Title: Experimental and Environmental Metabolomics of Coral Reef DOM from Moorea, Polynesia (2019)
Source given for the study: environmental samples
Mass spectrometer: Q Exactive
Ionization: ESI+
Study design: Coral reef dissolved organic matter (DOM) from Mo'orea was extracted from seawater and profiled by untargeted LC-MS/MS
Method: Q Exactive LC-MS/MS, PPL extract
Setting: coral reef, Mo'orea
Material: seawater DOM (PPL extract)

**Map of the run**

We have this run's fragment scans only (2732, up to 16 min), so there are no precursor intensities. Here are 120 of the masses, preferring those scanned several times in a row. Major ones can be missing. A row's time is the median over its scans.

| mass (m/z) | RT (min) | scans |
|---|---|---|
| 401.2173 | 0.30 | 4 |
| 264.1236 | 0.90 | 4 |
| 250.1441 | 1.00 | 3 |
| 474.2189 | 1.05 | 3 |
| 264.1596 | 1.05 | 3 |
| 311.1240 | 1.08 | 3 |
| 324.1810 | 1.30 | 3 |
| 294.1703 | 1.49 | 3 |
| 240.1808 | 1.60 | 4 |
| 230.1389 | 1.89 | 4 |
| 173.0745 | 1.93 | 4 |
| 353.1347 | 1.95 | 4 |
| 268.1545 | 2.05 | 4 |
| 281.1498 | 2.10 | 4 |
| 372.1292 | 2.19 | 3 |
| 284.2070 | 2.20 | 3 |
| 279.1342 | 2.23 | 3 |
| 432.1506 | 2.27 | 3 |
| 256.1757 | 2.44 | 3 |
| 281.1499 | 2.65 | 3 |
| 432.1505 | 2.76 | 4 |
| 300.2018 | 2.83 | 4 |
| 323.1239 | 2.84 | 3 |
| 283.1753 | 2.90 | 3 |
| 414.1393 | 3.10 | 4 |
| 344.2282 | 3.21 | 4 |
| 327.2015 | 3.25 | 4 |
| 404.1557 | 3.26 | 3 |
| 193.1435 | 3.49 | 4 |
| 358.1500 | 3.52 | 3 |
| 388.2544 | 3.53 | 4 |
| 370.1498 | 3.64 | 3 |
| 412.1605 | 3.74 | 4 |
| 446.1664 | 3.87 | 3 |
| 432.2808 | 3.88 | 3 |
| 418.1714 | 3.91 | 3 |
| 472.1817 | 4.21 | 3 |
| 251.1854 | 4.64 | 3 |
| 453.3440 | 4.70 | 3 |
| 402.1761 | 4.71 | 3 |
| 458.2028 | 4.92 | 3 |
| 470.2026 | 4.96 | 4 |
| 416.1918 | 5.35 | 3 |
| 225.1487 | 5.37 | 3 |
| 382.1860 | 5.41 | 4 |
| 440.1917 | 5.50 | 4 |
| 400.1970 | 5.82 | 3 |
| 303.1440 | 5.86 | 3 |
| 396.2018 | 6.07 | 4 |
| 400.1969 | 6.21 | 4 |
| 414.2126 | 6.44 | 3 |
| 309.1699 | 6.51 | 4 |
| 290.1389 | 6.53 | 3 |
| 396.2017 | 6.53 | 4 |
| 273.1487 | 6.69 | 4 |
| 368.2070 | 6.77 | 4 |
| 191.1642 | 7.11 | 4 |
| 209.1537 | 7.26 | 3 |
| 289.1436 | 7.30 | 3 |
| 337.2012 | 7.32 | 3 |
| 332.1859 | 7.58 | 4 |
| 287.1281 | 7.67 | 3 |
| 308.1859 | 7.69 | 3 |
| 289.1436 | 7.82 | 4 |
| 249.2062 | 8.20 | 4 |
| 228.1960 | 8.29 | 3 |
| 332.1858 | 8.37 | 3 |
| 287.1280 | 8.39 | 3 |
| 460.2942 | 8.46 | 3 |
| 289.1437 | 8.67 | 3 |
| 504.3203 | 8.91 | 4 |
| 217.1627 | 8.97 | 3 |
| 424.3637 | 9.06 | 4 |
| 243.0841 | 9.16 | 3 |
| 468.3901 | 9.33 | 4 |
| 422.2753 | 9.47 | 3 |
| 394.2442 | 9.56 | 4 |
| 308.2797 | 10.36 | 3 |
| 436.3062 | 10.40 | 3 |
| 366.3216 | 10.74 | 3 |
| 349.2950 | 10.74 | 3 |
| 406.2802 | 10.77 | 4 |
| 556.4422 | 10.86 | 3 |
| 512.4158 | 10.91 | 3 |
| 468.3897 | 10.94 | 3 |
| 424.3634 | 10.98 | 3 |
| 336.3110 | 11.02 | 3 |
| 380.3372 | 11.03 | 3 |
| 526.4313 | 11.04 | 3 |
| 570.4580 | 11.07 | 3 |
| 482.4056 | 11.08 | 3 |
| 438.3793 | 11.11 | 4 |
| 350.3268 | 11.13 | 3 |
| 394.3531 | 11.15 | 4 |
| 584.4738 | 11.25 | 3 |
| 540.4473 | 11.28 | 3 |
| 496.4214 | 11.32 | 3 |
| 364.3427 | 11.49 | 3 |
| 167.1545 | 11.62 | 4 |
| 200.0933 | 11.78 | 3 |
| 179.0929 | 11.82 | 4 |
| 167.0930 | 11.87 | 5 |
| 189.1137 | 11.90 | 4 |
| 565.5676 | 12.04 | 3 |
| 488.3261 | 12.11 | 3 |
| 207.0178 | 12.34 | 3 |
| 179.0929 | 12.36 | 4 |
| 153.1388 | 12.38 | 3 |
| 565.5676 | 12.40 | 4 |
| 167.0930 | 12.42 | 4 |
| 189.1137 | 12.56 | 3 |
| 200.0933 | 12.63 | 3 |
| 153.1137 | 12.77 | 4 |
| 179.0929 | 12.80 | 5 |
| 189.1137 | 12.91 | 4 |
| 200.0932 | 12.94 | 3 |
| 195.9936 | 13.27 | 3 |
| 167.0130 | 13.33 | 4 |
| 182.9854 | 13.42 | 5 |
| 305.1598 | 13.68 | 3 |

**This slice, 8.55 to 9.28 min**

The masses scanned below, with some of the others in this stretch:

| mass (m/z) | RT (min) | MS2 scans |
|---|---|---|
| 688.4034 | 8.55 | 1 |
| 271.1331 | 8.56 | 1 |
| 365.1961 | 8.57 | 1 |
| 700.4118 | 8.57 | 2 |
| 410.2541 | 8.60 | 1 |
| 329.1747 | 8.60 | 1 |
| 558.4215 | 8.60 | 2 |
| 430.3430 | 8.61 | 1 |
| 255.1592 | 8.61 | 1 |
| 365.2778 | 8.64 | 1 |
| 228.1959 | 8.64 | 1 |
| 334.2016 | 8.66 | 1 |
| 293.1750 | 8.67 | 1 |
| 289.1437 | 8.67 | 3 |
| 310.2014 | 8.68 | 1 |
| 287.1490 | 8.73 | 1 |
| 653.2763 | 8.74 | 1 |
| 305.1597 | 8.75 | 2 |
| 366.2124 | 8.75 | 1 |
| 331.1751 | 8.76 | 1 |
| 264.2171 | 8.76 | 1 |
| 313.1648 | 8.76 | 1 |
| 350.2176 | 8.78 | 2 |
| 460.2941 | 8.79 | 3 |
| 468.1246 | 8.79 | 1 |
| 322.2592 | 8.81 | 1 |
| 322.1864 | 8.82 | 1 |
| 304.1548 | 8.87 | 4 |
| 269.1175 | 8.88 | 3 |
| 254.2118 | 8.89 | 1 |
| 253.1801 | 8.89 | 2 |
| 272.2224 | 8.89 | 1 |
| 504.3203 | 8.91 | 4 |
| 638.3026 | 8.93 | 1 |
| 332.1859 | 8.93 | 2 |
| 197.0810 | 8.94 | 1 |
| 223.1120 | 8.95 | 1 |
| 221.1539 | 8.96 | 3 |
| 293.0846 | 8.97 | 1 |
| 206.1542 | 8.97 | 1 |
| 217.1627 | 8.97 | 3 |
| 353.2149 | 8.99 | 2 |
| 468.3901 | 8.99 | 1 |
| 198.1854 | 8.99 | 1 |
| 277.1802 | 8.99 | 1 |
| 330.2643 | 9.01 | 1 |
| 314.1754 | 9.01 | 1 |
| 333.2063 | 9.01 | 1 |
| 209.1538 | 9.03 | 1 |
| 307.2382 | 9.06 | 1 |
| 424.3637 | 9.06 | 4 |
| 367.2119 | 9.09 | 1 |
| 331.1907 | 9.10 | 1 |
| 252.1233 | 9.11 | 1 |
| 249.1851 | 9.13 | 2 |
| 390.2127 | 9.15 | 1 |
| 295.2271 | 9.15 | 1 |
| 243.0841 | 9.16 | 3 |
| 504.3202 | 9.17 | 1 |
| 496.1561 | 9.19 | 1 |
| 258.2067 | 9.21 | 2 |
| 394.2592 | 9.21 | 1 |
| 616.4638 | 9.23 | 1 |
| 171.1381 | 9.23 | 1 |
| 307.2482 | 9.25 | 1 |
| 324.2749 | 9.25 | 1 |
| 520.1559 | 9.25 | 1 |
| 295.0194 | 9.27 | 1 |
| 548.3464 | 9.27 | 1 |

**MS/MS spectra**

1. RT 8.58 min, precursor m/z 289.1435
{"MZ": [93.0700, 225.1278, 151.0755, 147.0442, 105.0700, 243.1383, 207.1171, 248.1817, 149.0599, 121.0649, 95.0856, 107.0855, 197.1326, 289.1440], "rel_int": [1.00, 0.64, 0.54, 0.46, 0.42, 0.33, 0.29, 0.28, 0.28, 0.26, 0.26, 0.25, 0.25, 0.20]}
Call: Ion C17H21O4+, likely [M+H]+ of C17H20O4; structure open.
Annotated peaks: 289.1440: C17H21O4+ precursor; 243.1383: C16H19O2+; 225.1278: C16H17O+; 207.1171: C16H15+; 197.1326: C15H17+; 151.0755: C9H11O2+; 149.0599: C9H9O2+; 147.0442: C9H7O2+; 121.0649: C8H9O+; 107.0855: C8H11+; 105.0700: C8H9+; 95.0856: C7H11+; 93.0700: C7H9+

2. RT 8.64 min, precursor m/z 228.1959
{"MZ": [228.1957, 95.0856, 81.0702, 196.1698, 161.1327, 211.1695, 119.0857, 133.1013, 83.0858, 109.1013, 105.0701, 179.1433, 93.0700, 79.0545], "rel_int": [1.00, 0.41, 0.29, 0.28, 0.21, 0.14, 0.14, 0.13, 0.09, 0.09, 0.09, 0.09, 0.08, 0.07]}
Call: Composition C13H26NO2+; not identified further.
Annotated peaks: 228.1957: C13H26NO2+ precursor; 211.1695: C13H23O2+; 196.1698: C12H22NO+; 179.1433: C12H19O+; 161.1327: C12H17+; 133.1013: C10H13+; 119.0857: C9H11+; 109.1013: C8H13+; 105.0701: C8H9+; 95.0856: C7H11+; 93.0700: C7H9+; 83.0858: C6H11+; 81.0702: C6H9+; 79.0545: C6H7+

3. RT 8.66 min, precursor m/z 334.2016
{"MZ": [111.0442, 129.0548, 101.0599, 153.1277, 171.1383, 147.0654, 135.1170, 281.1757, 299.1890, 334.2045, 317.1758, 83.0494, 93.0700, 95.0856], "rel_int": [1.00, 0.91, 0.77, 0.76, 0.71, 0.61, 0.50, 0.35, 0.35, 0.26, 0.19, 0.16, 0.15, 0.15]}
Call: Composition C19H28NO4+; not identified further.
Annotated peaks: 334.2045: C19H28NO4+ precursor; 317.1758: C19H25O4+; 299.1890: C19H25NO2+•; 281.1757: C16H25O4+; 171.1383: C10H19O2+; 153.1277: C10H17O+; 147.0654: C6H11O4+; 135.1170: C10H15+; 129.0548: C6H9O3+; 111.0442: C6H7O2+; 101.0599: C5H9O2+; 95.0856: C7H11+; 93.0700: C7H9+; 83.0494: C5H7O+

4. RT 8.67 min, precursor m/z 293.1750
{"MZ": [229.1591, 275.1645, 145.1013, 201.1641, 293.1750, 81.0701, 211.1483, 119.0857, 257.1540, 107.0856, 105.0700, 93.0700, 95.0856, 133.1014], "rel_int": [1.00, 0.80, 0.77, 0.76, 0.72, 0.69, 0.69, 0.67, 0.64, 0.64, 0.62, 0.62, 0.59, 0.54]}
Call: Composition C17H25O4+; not identified further.
Annotated peaks: 293.1750: C17H25O4+ precursor; 275.1645: C17H23O3+; 257.1540: C17H21O2+; 229.1591: C16H21O+; 211.1483: C16H19+; 201.1641: C15H21+; 145.1013: C11H13+; 133.1014: C10H13+; 119.0857: C9H11+; 107.0856: C8H11+; 105.0700: C8H9+; 95.0856: C7H11+; 93.0700: C7H9+; 81.0701: C6H9+

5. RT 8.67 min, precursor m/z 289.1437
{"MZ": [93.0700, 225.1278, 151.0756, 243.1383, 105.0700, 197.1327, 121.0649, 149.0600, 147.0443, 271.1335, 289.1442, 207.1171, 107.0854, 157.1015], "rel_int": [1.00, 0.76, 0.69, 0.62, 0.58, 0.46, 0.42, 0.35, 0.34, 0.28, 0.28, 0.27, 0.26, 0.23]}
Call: Composition C17H21O4+; not identified further.
Annotated peaks: 289.1442: C17H21O4+ precursor; 271.1335: C17H19O3+; 243.1383: C16H19O2+; 225.1278: C16H17O+; 207.1171: C16H15+; 197.1327: C15H17+; 157.1015: C12H13+; 151.0756: C9H11O2+; 149.0600: C9H9O2+; 147.0443: C9H7O2+; 121.0649: C8H9O+; 107.0854: C8H11+; 105.0700: C8H9+; 93.0700: C7H9+

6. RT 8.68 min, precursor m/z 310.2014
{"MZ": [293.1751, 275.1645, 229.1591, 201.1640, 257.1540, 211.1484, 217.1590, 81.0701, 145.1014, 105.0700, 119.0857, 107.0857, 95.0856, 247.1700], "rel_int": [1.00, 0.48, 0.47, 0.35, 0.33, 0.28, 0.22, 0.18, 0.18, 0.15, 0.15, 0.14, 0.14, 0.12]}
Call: Ion C17H28NO4+, likely [M+NH4]+ of C17H24O4; structure open.
Annotated peaks: 293.1751: C17H25O4+; 275.1645: C17H23O3+; 257.1540: C17H21O2+; 247.1700: C16H23O2+; 229.1591: C16H21O+; 217.1590: C15H21O+; 211.1484: C16H19+; 201.1640: C15H21+; 145.1014: C11H13+; 119.0857: C9H11+; 107.0857: C8H11+; 105.0700: C8H9+; 95.0856: C7H11+; 81.0701: C6H9+

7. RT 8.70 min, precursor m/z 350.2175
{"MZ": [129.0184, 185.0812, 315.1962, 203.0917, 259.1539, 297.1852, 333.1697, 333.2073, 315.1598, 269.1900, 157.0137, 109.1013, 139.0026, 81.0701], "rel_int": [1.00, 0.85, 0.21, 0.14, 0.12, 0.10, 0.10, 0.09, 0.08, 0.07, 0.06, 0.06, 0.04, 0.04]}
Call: Ion C16H32NO7+, likely [M+NH4]+ of C16H28O7; structure open.
Annotated peaks: 259.1539: C13H23O5+; 203.0917: C9H15O5+; 185.0812: C9H13O4+; 157.0137: C6H5O5+; 129.0184: C5H5O4+; 109.1013: C8H13+; 81.0701: C6H9+

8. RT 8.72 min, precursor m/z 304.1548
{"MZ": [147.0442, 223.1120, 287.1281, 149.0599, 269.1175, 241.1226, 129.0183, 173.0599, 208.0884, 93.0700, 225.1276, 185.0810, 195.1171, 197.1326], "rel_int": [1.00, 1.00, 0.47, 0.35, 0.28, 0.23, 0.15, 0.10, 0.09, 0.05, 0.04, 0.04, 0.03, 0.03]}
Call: Ion C17H22NO4+, likely [M+NH4]+ of C17H18O4; structure open.
Annotated peaks: 287.1281: C17H19O4+; 269.1175: C17H17O3+; 241.1226: C16H17O2+; 225.1276: C16H17O+; 223.1120: C16H15O+; 185.0810: C9H13O4+; 173.0599: C11H9O2+; 149.0599: C9H9O2+; 147.0442: C9H7O2+; 129.0183: C5H5O4+; 93.0700: C7H9+

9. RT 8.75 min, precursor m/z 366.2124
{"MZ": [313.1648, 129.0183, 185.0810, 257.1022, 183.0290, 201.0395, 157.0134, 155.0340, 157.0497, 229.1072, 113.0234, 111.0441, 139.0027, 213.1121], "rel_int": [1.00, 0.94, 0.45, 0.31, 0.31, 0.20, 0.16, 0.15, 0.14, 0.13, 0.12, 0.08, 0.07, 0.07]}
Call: Ion C16H32NO8+, likely [M+NH4]+ of C16H28O8; structure open. Likely class: Carboxylic acids and derivatives.
Annotated peaks: 313.1648: C16H25O6+; 201.0395: C8H9O6+; 185.0810: C9H13O4+; 183.0290: C8H7O5+; 157.0497: C7H9O4+; 157.0134: C6H5O5+; 155.0340: C7H7O4+; 129.0183: C5H5O4+; 113.0234: C5H5O3+; 111.0441: C6H7O2+

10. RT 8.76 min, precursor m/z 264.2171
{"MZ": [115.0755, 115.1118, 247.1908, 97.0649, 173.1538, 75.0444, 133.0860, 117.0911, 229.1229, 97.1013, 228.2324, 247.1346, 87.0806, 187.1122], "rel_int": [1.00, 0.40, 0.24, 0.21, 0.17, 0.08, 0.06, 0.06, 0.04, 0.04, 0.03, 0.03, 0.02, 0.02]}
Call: Ion C13H30NO4+, likely [M+NH4]+ of C13H26O4; structure open.
Annotated peaks: 247.1908: C13H27O4+; 173.1538: C10H21O2+; 133.0860: C6H13O3+; 117.0911: C6H13O2+; 115.1118: C7H15O+; 115.0755: C6H11O2+; 97.1013: C7H13+; 97.0649: C6H9O+; 75.0444: C3H7O2+

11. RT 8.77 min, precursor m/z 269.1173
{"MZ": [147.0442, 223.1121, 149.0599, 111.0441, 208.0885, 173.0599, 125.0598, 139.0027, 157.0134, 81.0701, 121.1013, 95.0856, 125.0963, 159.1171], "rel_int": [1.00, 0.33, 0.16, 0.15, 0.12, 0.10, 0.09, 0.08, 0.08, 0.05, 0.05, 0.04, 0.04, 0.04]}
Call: Composition C17H17O3+; not identified further.
Annotated peaks: 223.1121: C16H15O+; 208.0885: C15H12O+•; 173.0599: C11H9O2+; 149.0599: C9H9O2+; 147.0442: C9H7O2+; 125.0598: C7H9O2+; 121.1013: C9H13+; 111.0441: C6H7O2+; 95.0856: C7H11+; 81.0701: C6H9+

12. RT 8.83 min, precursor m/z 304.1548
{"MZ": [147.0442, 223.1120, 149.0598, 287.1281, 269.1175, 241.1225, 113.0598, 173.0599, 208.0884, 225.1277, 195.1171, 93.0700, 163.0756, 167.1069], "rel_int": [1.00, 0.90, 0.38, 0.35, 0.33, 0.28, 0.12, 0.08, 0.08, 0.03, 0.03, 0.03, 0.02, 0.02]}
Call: Ion C17H22NO4+, likely [M+NH4]+ of C17H18O4; structure open.
Annotated peaks: 287.1281: C17H19O4+; 269.1175: C17H17O3+; 241.1225: C16H17O2+; 223.1120: C16H15O+; 173.0599: C11H9O2+; 149.0598: C9H9O2+; 147.0442: C9H7O2+; 113.0598: C6H9O2+

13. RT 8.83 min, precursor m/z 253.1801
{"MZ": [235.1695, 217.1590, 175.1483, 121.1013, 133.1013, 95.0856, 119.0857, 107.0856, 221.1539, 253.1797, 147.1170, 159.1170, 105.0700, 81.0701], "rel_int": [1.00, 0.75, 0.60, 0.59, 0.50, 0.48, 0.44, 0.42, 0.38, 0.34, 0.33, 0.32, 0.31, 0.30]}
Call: Ion C15H25O3+, likely [M+H]+ of C15H24O3; structure open.
Annotated peaks: 253.1797: C15H25O3+ precursor; 235.1695: C15H23O2+; 221.1539: C14H21O2+; 217.1590: C15H21O+; 175.1483: C13H19+; 159.1170: C12H15+; 147.1170: C11H15+; 133.1013: C10H13+; 121.1013: C9H13+; 119.0857: C9H11+; 107.0856: C8H11+; 105.0700: C8H9+; 95.0856: C7H11+; 81.0701: C6H9+

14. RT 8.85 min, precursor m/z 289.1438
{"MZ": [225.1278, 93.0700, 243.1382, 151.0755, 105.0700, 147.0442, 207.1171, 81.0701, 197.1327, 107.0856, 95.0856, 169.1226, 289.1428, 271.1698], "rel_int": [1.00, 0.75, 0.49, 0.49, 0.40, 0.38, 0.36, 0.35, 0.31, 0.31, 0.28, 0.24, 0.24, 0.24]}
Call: Ion C17H21O4+, likely [M+H]+ of C17H20O4; structure open.
Annotated peaks: 289.1428: C17H21O4+ precursor; 243.1382: C16H19O2+; 225.1278: C16H17O+; 207.1171: C16H15+; 197.1327: C15H17+; 169.1226: C10H17O2+; 151.0755: C9H11O2+; 147.0442: C9H7O2+; 107.0856: C8H11+; 105.0700: C8H9+; 95.0856: C7H11+; 93.0700: C7H9+; 81.0701: C6H9+

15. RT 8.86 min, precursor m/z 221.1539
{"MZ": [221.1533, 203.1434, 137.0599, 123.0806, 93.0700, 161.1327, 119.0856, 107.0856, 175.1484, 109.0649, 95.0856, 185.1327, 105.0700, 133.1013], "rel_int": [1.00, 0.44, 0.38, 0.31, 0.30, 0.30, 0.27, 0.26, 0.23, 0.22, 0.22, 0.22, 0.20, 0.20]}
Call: Composition C14H21O2+; not identified further.
Annotated peaks: 221.1533: C14H21O2+ precursor; 203.1434: C14H19O+; 185.1327: C14H17+; 175.1484: C13H19+; 161.1327: C12H17+; 137.0599: C8H9O2+; 133.1013: C10H13+; 123.0806: C8H11O+; 119.0856: C9H11+; 109.0649: C7H9O+; 107.0856: C8H11+; 105.0700: C8H9+; 95.0856: C7H11+; 93.0700: C7H9+

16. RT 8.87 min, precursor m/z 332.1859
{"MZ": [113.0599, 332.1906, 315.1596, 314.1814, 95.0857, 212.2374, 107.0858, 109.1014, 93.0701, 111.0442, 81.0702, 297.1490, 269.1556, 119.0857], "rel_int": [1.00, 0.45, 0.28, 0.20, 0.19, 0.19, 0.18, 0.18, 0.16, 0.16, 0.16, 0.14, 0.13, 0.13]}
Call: Ion C19H26NO4+, likely [M+NH4]+ of C19H22O4; structure open.
Annotated peaks: 315.1596: C19H23O4+; 297.1490: C19H21O3+; 119.0857: C9H11+; 113.0599: C6H9O2+; 111.0442: C6H7O2+; 109.1014: C8H13+; 107.0858: C8H11+; 95.0857: C7H11+; 93.0701: C7H9+; 81.0702: C6H9+

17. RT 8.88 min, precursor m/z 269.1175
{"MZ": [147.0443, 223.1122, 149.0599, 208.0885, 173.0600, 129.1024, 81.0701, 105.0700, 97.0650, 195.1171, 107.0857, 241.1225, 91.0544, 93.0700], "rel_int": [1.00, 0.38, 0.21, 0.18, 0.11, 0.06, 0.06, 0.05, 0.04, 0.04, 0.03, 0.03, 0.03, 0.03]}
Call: Composition C17H17O3+; not identified further.
Annotated peaks: 223.1122: C16H15O+; 208.0885: C15H12O+•; 173.0600: C11H9O2+; 149.0599: C9H9O2+; 147.0443: C9H7O2+; 105.0700: C8H9+; 81.0701: C6H9+

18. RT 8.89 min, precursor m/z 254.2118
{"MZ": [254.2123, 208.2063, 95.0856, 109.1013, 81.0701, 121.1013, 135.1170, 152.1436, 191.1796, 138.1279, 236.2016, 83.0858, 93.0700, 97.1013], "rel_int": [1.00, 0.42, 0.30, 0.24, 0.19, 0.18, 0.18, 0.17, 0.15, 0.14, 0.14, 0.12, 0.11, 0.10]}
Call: Composition C15H28NO2+; not identified further.
Annotated peaks: 254.2123: C15H28NO2+ precursor; 236.2016: C15H26NO+; 208.2063: C14H26N+; 191.1796: C14H23+; 152.1436: C10H18N+; 138.1279: C9H16N+; 135.1170: C10H15+; 121.1013: C9H13+; 109.1013: C8H13+; 97.1013: C7H13+; 95.0856: C7H11+; 93.0700: C7H9+; 83.0858: C6H11+; 81.0701: C6H9+

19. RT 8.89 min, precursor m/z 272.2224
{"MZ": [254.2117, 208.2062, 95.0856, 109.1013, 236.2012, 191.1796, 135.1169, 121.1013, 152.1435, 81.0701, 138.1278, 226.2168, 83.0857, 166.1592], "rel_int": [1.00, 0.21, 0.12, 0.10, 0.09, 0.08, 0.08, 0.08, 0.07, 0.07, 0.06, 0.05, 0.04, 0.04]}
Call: Ion C15H30NO3+, likely [M+H]+ of C15H29NO3; structure open.
Annotated peaks: 254.2117: C15H28NO2+; 236.2012: C15H26NO+; 226.2168: C14H28NO+; 208.2062: C14H26N+; 191.1796: C14H23+; 166.1592: C11H20N+; 152.1435: C10H18N+; 138.1278: C9H16N+; 135.1169: C10H15+; 121.1013: C9H13+; 109.1013: C8H13+; 95.0856: C7H11+; 83.0857: C6H11+; 81.0701: C6H9+
Ranked candidates for C15H29NO3 [M+H]+: 15-amino-15-oxopentadecanoic acid, NC(=O)CCCCCCCCCCCCCC(=O)O (in silico) (16%); not listed (84%)

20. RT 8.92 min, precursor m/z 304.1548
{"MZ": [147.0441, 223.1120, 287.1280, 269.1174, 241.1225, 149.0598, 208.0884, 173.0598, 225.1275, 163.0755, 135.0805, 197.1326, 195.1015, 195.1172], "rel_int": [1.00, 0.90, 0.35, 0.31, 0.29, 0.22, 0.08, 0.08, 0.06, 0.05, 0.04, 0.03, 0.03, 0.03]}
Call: Ion C17H22NO4+, likely [M+NH4]+ of C17H18O4; structure open.
Annotated peaks: 287.1280: C17H19O4+; 269.1174: C17H17O3+; 241.1225: C16H17O2+; 225.1275: C16H17O+; 223.1120: C16H15O+; 173.0598: C11H9O2+; 163.0755: C10H11O2+; 149.0598: C9H9O2+; 147.0441: C9H7O2+

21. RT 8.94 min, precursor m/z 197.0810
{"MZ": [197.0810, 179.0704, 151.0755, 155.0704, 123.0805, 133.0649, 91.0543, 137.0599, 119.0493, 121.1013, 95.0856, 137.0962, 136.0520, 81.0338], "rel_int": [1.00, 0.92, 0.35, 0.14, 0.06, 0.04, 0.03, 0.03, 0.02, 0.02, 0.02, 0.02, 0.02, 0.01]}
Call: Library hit: Xanthoxylin; C10H12O4; [M+H]+; COc1cc(O)c(C(C)=O)c(OC)c1. Regioisomers cannot be ruled out by MS2.
Annotated peaks: 197.0810: C10H13O4+ precursor; 179.0704: C10H11O3+; 155.0704: C8H11O3+; 151.0755: C9H11O2+; 137.0599: C8H9O2+; 133.0649: C9H9O+; 123.0805: C8H11O+; 119.0493: C8H7O+; 91.0543: C7H7+; 81.0338: C5H5O+

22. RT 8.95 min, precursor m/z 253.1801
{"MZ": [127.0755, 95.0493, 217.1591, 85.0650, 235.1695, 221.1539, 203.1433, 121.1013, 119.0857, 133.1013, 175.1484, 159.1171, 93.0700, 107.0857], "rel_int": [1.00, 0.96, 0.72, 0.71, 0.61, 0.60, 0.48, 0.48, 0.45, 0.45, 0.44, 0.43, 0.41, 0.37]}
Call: Ion C15H25O3+, likely [M+H]+ of C15H24O3; structure open.
Annotated peaks: 235.1695: C15H23O2+; 221.1539: C14H21O2+; 217.1591: C15H21O+; 203.1433: C14H19O+; 175.1484: C13H19+; 159.1171: C12H15+; 133.1013: C10H13+; 127.0755: C7H11O2+; 121.1013: C9H13+; 119.0857: C9H11+; 107.0857: C8H11+; 95.0493: C6H7O+; 93.0700: C7H9+; 85.0650: C5H9O+

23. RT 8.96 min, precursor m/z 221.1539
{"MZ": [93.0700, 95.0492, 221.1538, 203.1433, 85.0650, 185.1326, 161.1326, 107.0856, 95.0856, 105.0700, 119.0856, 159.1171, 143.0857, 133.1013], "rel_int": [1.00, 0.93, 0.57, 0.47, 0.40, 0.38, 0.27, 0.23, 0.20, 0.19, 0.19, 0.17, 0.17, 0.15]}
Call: Composition C14H21O2+; not identified further.
Annotated peaks: 221.1538: C14H21O2+ precursor; 203.1433: C14H19O+; 185.1326: C14H17+; 161.1326: C12H17+; 159.1171: C12H15+; 143.0857: C11H11+; 133.1013: C10H13+; 119.0856: C9H11+; 107.0856: C8H11+; 105.0700: C8H9+; 95.0856: C7H11+; 95.0492: C6H7O+; 93.0700: C7H9+; 85.0650: C5H9O+

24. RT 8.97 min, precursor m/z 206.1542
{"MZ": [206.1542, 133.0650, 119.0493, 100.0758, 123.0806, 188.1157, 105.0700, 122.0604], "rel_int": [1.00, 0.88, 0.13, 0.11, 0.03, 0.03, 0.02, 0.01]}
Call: Ion C13H20NO+, likely [M+H]+ of C13H19NO; structure open. Likely class: Benzene and substituted derivatives.
Annotated peaks: 206.1542: C13H20NO+ precursor; 133.0650: C9H9O+; 119.0493: C8H7O+; 100.0758: C5H10NO+

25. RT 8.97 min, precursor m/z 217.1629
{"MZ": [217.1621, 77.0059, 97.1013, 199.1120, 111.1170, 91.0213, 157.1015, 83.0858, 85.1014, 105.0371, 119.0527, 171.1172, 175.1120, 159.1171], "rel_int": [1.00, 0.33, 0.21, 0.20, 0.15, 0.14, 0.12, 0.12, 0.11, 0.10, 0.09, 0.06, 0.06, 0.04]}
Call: Ion C12H25OS+, likely [M+H]+ of C12H24OS; structure open.
Annotated peaks: 217.1621: C12H25OS+ precursor; 119.0527: C5H11OS+; 111.1170: C8H15+; 105.0371: C4H9OS+; 97.1013: C7H13+; 91.0213: C3H7OS+; 85.1014: C6H13+; 83.0858: C6H11+; 77.0059: C2H5OS+

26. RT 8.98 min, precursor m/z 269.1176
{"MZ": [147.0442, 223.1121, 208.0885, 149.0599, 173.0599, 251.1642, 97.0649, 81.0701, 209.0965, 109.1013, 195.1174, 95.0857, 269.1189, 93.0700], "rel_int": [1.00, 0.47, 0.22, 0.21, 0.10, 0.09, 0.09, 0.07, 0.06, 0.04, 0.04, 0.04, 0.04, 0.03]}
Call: Composition C17H17O3+; not identified further.
Annotated peaks: 269.1189: C17H17O3+ precursor; 223.1121: C16H15O+; 209.0965: C15H13O+; 208.0885: C15H12O+•; 173.0599: C11H9O2+; 149.0599: C9H9O2+; 147.0442: C9H7O2+; 97.0649: C6H9O+; 81.0701: C6H9+

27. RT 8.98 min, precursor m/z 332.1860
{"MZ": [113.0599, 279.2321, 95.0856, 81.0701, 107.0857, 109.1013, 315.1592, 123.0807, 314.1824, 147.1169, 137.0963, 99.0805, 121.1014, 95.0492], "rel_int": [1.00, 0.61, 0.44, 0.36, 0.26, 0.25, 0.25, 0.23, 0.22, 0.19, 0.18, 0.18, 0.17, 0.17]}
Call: Composition C19H26NO4+; not identified further.
Annotated peaks: 315.1592: C19H23O4+; 147.1169: C11H15+; 137.0963: C9H13O+; 123.0807: C8H11O+; 121.1014: C9H13+; 113.0599: C6H9O2+; 109.1013: C8H13+; 107.0857: C8H11+; 99.0805: C6H11O+; 95.0856: C7H11+; 95.0492: C6H7O+; 81.0701: C6H9+

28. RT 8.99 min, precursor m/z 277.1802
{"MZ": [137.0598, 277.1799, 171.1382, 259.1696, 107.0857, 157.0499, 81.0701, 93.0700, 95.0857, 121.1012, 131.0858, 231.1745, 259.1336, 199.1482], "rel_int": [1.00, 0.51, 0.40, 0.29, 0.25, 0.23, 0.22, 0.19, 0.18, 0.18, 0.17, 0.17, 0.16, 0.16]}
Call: Composition C17H25O3+; not identified further.
Annotated peaks: 277.1799: C17H25O3+ precursor; 259.1696: C17H23O2+; 231.1745: C16H23O+; 199.1482: C15H19+; 171.1382: C10H19O2+; 137.0598: C8H9O2+; 131.0858: C10H11+; 121.1012: C9H13+; 107.0857: C8H11+; 95.0857: C7H11+; 93.0700: C7H9+; 81.0701: C6H9+

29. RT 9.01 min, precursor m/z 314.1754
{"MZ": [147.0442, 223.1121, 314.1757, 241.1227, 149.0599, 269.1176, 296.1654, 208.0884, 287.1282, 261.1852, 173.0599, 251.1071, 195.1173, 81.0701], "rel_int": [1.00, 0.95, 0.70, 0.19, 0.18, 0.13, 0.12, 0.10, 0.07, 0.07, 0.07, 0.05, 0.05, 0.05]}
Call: Composition C19H24NO3+; not identified further.
Annotated peaks: 314.1757: C19H24NO3+ precursor; 296.1654: C19H22NO2+; 269.1176: C17H17O3+; 251.1071: C17H15O2+; 241.1227: C16H17O2+; 223.1121: C16H15O+; 208.0884: C15H12O+•; 195.1173: C15H15+; 173.0599: C11H9O2+; 149.0599: C9H9O2+; 147.0442: C9H7O2+; 81.0701: C6H9+

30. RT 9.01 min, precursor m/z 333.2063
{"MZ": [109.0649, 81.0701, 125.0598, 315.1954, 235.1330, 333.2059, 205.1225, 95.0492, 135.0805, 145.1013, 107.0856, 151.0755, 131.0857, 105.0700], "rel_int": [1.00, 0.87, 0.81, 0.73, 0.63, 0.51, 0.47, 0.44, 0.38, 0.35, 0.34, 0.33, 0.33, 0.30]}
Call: Ion C20H29O4+, likely [M+H]+ of C20H28O4; structure open.
Annotated peaks: 333.2059: C20H29O4+ precursor; 315.1954: C20H27O3+; 235.1330: C14H19O3+; 205.1225: C13H17O2+; 151.0755: C9H11O2+; 145.1013: C11H13+; 135.0805: C9H11O+; 131.0857: C10H11+; 125.0598: C7H9O2+; 109.0649: C7H9O+; 107.0856: C8H11+; 105.0700: C8H9+; 95.0492: C6H7O+; 81.0701: C6H9+
Ranked candidates for C20H28O4 [M+H]+: PGB3 (LMFA03010141), CCC=CCC(O)C=CC1=C(CC=CCCCC(=O)O)C(=O)CC1 (32%); not listed (68%)

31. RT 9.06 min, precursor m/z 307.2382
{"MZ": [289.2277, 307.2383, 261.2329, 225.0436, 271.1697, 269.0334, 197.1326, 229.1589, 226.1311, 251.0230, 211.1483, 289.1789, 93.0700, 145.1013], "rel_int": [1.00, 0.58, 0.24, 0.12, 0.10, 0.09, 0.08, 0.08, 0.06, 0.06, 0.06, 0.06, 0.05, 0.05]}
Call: Composition C18H31N2O2+; not identified further.
Annotated peaks: 307.2383: C18H31N2O2+ precursor; 289.2277: C18H29N2O+; 261.2329: C17H29N2+; 229.1589: C16H21O+; 211.1483: C16H19+; 197.1326: C15H17+; 145.1013: C11H13+; 93.0700: C7H9+

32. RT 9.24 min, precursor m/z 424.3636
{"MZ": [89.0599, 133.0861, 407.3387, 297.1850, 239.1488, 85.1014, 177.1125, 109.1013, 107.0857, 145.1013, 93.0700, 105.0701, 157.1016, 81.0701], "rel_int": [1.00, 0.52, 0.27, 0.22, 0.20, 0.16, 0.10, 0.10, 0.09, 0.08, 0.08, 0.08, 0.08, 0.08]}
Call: Likely Laureth-5, CCCCCCCCCCCCOCCOCCOCCOCCOCCO or a close isomer (C22H46O6, [M+NH4]+).
Annotated peaks: 239.1488: C10H23O6+; 157.1016: C12H13+; 145.1013: C11H13+; 109.1013: C8H13+; 107.0857: C8H11+; 105.0701: C8H9+; 93.0700: C7H9+; 85.1014: C6H13+; 81.0701: C6H9+
Ranked candidates for C22H46O6 [M+NH4]+: Laureth-5, CCCCCCCCCCCCOCCOCCOCCOCCOCCO (16%); not listed (84%)

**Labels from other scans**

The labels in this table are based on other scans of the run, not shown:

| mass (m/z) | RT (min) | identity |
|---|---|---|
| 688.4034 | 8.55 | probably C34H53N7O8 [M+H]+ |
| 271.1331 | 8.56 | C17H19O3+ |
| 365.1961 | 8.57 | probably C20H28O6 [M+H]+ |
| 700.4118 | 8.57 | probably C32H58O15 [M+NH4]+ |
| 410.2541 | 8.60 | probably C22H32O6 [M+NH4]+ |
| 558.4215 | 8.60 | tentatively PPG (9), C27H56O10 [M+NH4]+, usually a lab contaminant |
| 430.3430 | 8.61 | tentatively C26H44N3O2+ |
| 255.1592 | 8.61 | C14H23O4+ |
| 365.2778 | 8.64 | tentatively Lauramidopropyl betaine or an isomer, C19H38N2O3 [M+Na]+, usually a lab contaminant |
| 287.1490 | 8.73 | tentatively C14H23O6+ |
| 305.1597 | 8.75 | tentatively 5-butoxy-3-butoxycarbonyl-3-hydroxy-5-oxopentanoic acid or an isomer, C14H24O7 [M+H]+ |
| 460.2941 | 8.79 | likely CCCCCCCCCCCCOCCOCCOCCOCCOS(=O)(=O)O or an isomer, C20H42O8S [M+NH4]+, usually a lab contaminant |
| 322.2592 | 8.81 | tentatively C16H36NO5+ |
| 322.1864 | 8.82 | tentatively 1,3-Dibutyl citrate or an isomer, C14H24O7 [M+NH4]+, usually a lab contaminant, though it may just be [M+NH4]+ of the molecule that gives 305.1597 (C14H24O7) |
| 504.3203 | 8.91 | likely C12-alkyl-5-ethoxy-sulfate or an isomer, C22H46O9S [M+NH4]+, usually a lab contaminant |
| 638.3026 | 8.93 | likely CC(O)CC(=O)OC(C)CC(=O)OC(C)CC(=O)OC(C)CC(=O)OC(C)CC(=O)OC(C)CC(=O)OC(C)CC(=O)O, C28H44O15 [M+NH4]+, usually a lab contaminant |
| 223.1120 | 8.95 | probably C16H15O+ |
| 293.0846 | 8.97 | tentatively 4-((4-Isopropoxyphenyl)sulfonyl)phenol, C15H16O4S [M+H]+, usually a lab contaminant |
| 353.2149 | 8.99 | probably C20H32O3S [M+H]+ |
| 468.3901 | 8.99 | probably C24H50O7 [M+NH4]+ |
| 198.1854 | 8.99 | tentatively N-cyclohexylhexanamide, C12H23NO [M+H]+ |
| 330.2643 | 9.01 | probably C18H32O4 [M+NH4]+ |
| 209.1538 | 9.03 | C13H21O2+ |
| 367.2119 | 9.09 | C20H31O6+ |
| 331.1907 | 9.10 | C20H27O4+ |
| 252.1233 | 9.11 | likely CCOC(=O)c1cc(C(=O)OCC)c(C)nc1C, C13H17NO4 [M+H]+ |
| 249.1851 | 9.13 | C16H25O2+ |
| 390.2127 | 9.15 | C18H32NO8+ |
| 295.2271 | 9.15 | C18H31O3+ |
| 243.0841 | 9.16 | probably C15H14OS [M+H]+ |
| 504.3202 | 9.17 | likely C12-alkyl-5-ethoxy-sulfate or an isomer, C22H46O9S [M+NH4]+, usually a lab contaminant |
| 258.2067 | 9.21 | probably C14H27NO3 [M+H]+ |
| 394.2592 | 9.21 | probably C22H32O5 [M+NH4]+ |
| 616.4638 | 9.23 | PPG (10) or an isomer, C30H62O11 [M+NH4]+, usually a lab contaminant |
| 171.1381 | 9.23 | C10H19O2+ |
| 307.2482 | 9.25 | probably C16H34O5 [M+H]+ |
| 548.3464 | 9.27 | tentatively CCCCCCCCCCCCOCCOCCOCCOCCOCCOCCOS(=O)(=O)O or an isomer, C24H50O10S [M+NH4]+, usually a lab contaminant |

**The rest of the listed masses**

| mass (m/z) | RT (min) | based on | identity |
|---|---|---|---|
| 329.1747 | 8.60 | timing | probably [M+H-2H2O]+ of the molecule that gives 365.1961 (C20H28O6) |
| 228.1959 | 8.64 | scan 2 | C13H26NO2+ |
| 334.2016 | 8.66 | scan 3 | C19H28NO4+ |
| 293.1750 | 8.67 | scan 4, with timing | probably [M+H]+ of the molecule that gives 310.2014 (C17H24O4) |
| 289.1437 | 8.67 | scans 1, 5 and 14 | probably C17H20O4 [M+H]+ |
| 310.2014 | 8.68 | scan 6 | probably C17H24O4 [M+NH4]+ |
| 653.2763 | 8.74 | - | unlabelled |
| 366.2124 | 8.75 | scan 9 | probably C16H28O8 [M+NH4]+ |
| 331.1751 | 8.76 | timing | probably [M+H-H2O]+ of the molecule that gives 366.2124 (C16H28O8) |
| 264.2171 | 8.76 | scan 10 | probably C13H26O4 [M+NH4]+ |
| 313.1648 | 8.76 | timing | probably [M+H-2H2O]+ of the molecule that gives 366.2124 (C16H28O8) |
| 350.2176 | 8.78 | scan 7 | probably C16H28O7 [M+NH4]+ |
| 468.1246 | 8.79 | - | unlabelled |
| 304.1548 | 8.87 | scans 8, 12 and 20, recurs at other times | probably C17H18O4 [M+NH4]+ (perhaps background, or a peak's tail) |
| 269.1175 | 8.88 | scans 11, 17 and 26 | C17H17O3+ |
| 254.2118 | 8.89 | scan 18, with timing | probably [M+H-H2O]+ of the molecule that gives 272.2224 (C15H29NO3) |
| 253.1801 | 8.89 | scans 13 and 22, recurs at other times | probably C15H24O3 [M+H]+ (perhaps background, or a peak's tail) |
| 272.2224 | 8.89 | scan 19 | probably C15H29NO3 [M+H]+ |
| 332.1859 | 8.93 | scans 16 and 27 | probably C19H22O4 [M+NH4]+ |
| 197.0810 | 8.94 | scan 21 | putatively Xanthoxylin, C10H12O4 [M+H]+ |
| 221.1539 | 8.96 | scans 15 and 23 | C14H21O2+ |
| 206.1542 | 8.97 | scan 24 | probably C13H19NO [M+H]+ |
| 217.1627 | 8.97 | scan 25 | probably C12H24OS [M+H]+ |
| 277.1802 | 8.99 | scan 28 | C17H25O3+ |
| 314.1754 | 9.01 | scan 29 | C19H24NO3+ |
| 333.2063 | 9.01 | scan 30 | probably C20H28O4 [M+H]+ |
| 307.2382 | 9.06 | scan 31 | C18H31N2O2+ |
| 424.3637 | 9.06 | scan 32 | likely Laureth-5 or an isomer, C22H46O6 [M+NH4]+, usually a lab contaminant |
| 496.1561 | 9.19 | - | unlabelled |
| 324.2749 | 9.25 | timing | probably [M+NH4]+ of the molecule that gives 307.2482 (C16H34O5) |
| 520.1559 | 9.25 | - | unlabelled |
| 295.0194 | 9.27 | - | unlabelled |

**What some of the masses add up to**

- At 8.57 min, 2 masses probably come from one molecule, C20H28O6: 365.1961 [M+H]+ and 329.1747 [M+H-2H2O]+.
- At 8.68 min, 2 masses probably come from one molecule, C17H24O4: 310.2014 [M+NH4]+ and 293.1750 [M+H]+.
- At 8.75 min, 3 masses probably come from one molecule, C16H28O8: 366.2124 [M+NH4]+, 331.1751 [M+H-H2O]+ and 313.1648 [M+H-2H2O]+.
- At 8.89 min, 2 masses probably come from one molecule, C15H29NO3: 272.2224 [M+H]+ and 254.2118 [M+H-H2O]+.
- At 9.25 min, 2 masses probably come from one molecule, C16H34O5: 307.2482 [M+H]+ and 324.2749 [M+NH4]+.